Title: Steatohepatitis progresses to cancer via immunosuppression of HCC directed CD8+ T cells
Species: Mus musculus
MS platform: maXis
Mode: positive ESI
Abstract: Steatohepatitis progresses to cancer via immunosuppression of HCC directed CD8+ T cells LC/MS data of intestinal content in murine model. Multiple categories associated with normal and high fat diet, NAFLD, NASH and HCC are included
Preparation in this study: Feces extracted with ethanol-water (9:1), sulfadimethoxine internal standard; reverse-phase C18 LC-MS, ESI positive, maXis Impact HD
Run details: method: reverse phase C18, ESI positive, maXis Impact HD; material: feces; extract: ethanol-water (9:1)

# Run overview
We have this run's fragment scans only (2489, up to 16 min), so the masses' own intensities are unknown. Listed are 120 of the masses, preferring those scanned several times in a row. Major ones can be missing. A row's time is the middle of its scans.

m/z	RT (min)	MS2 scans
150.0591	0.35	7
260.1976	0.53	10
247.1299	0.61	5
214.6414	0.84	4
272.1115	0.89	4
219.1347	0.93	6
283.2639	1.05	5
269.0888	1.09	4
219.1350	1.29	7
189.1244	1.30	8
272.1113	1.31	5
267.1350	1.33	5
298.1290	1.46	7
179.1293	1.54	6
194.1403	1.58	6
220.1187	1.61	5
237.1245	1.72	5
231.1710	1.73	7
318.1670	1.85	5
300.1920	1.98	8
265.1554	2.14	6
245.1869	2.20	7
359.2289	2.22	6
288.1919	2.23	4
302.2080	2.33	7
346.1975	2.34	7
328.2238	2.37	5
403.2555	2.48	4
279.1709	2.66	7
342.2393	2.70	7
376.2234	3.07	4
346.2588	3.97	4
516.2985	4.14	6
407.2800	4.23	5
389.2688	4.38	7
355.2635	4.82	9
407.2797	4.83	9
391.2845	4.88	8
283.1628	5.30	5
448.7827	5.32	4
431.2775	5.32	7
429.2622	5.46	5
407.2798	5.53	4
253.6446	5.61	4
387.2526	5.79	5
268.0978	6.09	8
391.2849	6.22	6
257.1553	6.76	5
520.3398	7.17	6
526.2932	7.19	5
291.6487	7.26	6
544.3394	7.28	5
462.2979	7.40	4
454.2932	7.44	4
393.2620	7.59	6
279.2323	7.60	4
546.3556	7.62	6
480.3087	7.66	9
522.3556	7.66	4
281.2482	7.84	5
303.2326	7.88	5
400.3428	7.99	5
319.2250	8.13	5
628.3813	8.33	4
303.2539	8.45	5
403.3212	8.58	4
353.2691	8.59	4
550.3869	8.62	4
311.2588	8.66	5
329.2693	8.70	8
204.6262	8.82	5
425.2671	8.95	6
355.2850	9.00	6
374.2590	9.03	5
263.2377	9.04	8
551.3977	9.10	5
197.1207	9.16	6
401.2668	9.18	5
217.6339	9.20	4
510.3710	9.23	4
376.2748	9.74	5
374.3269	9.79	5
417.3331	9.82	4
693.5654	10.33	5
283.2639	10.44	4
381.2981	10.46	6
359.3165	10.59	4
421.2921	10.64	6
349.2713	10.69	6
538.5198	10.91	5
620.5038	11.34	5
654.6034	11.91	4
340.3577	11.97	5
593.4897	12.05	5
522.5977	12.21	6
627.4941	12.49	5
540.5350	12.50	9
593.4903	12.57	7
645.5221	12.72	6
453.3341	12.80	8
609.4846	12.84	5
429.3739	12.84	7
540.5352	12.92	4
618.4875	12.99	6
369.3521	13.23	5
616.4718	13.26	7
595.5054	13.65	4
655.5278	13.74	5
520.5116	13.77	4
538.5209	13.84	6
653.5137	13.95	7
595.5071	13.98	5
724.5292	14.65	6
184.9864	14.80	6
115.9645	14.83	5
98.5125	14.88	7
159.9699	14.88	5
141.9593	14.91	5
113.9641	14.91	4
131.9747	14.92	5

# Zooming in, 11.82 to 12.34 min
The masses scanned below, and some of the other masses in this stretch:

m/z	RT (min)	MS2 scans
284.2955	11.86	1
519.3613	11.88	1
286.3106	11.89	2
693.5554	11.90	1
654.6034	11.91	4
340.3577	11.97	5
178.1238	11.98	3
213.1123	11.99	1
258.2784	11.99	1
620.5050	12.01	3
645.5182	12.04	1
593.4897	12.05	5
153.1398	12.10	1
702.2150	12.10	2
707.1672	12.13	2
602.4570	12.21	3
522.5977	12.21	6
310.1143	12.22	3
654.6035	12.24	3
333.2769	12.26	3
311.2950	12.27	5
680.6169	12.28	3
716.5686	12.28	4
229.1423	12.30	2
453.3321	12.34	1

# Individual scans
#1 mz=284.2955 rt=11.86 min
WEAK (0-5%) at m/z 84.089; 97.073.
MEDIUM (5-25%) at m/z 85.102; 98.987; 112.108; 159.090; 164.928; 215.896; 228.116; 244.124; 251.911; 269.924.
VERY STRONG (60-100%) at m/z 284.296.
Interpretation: Best ion formula, uncertain: C18H38NO+.

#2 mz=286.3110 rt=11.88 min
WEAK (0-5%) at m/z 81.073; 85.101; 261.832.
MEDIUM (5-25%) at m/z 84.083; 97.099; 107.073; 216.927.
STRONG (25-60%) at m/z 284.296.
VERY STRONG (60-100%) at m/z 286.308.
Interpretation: Best ion formula, uncertain: C18H40NO+.

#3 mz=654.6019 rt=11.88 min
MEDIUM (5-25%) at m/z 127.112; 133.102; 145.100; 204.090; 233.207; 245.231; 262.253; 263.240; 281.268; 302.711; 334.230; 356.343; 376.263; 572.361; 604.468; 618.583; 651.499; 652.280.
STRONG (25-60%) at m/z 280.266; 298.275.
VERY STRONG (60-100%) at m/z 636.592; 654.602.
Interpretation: Ion formula C40H80NO5+; adduct and structure open.

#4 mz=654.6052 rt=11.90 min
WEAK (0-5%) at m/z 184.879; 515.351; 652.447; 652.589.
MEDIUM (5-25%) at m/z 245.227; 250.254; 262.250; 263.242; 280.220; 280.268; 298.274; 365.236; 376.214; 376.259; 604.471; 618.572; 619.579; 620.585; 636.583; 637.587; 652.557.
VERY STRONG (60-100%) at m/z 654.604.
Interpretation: Best ion formula, uncertain: C40H80NO5+.

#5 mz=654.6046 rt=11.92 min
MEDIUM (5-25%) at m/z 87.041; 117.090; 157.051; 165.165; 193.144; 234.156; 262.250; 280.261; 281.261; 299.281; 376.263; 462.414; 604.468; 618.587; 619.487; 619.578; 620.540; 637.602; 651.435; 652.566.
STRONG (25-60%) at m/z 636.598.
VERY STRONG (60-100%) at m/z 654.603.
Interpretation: Best ion formula, uncertain: C40H80NO5+.

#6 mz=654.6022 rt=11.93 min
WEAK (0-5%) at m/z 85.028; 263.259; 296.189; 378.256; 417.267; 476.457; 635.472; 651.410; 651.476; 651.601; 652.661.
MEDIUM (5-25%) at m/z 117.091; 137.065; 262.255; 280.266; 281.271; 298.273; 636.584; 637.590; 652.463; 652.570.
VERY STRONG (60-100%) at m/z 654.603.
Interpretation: Best ion formula, uncertain: C40H80NO5+.

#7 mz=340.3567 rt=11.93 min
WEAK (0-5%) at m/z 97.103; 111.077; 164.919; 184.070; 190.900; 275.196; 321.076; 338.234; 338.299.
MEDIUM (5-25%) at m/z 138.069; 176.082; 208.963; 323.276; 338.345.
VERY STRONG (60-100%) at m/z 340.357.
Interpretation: Best ion formula, uncertain: C22H46NO+. This scan alone may not settle the call.

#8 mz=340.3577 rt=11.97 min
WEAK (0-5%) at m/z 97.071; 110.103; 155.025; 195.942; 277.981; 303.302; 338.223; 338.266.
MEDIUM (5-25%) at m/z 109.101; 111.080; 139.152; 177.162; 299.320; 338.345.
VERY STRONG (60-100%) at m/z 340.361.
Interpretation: Best ion formula, uncertain: C22H46NO+.

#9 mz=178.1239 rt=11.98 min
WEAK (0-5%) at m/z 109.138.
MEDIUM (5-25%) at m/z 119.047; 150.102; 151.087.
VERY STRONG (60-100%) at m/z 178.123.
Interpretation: Best ion formula, uncertain: C11H16NO+. This scan alone may not settle the call.

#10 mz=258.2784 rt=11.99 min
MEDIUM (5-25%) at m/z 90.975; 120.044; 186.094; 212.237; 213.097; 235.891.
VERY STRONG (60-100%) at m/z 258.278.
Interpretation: Best ion formula, uncertain: C16H36NO+.

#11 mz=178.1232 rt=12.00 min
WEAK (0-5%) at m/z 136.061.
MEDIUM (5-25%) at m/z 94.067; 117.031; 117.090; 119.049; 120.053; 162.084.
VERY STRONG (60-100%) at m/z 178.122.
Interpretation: Best ion formula, uncertain: C11H16NO+.

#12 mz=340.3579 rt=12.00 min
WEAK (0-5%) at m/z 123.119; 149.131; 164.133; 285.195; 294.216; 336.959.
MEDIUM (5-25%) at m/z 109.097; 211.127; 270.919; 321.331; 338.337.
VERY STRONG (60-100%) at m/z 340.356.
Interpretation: Best ion formula, uncertain: C22H46NO+. This scan alone may not settle the call.

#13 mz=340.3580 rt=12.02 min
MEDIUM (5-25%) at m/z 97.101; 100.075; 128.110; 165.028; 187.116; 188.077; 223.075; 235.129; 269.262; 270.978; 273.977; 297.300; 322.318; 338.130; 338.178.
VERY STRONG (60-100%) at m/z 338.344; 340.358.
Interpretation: Best ion formula, uncertain: C22H46NO+.

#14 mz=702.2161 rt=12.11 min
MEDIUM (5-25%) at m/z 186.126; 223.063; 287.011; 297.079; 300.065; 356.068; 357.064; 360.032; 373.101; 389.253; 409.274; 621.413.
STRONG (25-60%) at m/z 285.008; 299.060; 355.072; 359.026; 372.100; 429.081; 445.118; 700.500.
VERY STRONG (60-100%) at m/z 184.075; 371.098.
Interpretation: Reads as siloxane background ion. This scan alone may not settle the call.

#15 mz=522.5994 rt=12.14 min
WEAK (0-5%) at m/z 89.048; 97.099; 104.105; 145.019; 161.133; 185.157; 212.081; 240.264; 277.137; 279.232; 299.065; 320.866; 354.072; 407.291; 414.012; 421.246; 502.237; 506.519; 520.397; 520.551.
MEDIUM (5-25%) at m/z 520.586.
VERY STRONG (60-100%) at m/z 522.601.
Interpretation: Best ion formula, uncertain: C36H76N+.

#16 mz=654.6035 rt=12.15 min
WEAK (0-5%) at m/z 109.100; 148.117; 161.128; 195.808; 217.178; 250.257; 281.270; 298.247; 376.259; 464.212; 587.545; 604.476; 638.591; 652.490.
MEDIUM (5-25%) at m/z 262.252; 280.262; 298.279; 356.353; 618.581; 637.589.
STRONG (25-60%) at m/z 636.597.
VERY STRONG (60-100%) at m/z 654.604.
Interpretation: A weak lead: Cer 40:1;O4, C40H79NO5, [M+H]+.
Peak assignments:
654.604 = C40H80NO5+ (precursor)
636.597 = C40H78NO4+ loss of H2O
618.581 = C40H76NO3+ loss of 2 H2O
587.545 = C39H71O3+
356.353 = C22H46NO2+
280.262 = C18H34NO+
262.252 = C18H32N+
109.100 = C8H13+

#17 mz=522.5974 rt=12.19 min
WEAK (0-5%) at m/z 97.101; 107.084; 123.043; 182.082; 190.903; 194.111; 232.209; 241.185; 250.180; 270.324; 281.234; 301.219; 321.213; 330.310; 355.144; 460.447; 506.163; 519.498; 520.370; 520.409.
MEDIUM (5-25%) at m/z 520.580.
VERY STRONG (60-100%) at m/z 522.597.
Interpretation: Best ion formula, uncertain: C36H76N+.

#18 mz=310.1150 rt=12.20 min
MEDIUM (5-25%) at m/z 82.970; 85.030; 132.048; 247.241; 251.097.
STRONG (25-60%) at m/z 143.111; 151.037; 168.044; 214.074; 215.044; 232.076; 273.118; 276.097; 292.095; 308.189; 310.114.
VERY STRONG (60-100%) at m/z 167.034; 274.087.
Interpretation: Ion formula C11H20NO9+; adduct and structure open. This scan alone may not settle the call.

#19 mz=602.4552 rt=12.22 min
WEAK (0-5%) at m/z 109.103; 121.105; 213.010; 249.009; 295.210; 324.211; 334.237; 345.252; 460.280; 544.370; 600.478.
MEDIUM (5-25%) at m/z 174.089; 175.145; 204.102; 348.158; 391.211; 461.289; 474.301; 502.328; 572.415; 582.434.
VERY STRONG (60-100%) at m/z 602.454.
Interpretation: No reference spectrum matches. Formula candidates: C33H65NO6P+ 0.42.

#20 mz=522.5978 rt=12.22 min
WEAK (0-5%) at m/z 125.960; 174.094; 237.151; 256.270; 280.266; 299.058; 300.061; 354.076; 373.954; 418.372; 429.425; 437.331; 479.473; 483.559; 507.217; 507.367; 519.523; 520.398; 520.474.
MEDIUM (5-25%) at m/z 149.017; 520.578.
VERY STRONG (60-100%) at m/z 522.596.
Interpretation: Best ion formula, uncertain: C36H76N+.

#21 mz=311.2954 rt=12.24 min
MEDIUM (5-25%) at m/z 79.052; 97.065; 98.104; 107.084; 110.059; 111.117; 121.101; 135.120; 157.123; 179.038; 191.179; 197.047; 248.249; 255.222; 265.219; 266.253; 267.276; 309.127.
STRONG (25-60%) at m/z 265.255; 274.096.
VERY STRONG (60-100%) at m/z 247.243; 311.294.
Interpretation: Likely formula C20H38O2 ([M+H]+, ion C20H39O2+).

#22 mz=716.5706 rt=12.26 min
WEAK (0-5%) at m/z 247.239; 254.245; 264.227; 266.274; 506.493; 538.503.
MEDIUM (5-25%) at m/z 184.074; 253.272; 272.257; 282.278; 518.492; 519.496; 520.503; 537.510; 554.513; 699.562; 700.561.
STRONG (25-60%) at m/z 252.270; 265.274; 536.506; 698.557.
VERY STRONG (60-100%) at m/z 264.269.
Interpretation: Likely formula C40H77NO9 ([M+H]+, ion C40H78NO9+).
Peak assignments:
698.557 = C40H76NO8+ loss of H2O
554.513 = C34H68NO4+ loss of C6H10O5
536.506 = C34H66NO3+ loss of C6H12O6
518.492 = C34H64NO2+ loss of C6H14O7
506.493 = C33H64NO2+
282.278 = C18H36NO+
264.269 = C18H34N+
252.270 = C17H34N+

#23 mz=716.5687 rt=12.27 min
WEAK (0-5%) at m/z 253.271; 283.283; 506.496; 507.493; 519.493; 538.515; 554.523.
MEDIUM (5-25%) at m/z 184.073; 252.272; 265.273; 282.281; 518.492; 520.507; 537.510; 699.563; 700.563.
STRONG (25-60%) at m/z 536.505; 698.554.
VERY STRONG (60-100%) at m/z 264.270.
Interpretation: Likely formula C40H77NO9 ([M+H]+, ion C40H78NO9+).
Peak assignments:
698.554 = C40H76NO8+ loss of H2O
536.505 = C34H66NO3+ loss of C6H12O6
520.507 = C34H66NO2+ loss of C6H12O7
518.492 = C34H64NO2+ loss of C6H14O7
506.496 = C33H64NO2+
282.281 = C18H36NO+
264.270 = C18H34N+

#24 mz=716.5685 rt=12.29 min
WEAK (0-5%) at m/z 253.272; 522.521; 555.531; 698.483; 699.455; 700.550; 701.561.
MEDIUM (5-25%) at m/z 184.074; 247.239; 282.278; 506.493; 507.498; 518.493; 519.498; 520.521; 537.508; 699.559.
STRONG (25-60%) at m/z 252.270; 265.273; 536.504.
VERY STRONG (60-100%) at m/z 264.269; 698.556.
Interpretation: Likely formula C40H77NO9 ([M+H]+, ion C40H78NO9+).
Peak assignments:
698.556 = C40H76NO8+ loss of H2O
555.531 = C35H71O4+ loss of C5H7NO5
536.504 = C34H66NO3+ loss of C6H12O6
518.493 = C34H64NO2+ loss of C6H14O7
507.498 = C37H63+
506.493 = C33H64NO2+
282.278 = C18H36NO+
264.269 = C18H34N+
252.270 = C17H34N+

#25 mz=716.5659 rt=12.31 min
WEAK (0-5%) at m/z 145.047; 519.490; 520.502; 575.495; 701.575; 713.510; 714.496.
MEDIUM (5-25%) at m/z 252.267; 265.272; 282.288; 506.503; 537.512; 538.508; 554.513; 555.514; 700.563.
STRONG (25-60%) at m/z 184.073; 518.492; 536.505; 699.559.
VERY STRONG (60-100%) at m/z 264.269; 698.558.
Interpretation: C40H77NO9, [M+H]+: HexCer 34:1;O3 or an isomer (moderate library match).
Peak assignments:
698.558 = C40H76NO8+ loss of H2O
536.505 = C34H66NO3+ loss of C6H12O6
518.492 = C34H64NO2+ loss of C6H14O7
264.269 = C18H34N+

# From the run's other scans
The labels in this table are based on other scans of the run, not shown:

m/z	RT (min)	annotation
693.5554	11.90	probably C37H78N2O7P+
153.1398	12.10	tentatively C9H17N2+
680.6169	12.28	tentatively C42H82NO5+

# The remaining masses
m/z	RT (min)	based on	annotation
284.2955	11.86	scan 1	tentatively C18H38NO+
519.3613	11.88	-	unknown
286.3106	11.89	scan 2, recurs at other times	tentatively C18H40NO+ (perhaps background, or a peak's tail)
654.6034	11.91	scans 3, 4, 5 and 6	probably C40H80NO5+
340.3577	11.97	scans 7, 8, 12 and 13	tentatively C22H46NO+
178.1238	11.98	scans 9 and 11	tentatively C11H16NO+
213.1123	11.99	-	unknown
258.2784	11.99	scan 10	tentatively C16H36NO+
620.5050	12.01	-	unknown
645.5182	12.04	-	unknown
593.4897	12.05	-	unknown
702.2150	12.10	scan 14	probably a siloxane background ion
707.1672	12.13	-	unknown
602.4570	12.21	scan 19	unknown
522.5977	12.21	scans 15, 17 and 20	tentatively C36H76N+
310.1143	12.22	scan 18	probably C11H20NO9+
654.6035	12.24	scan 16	tentatively Cer 40:1;O4, C40H79NO5 [M+H]+
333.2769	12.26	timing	probably [M+Na]+ of the molecule that gives 311.2950 (C20H38O2)
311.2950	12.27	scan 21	probably C20H38O2 [M+H]+
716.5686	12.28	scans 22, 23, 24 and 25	tentatively HexCer 34:1;O3 or an isomer, C40H77NO9 [M+H]+
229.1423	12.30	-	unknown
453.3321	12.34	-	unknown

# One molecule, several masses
- At 12.27 min, 2 masses probably come from one molecule, C20H38O2: 311.2950 [M+H]+ and 333.2769 [M+Na]+.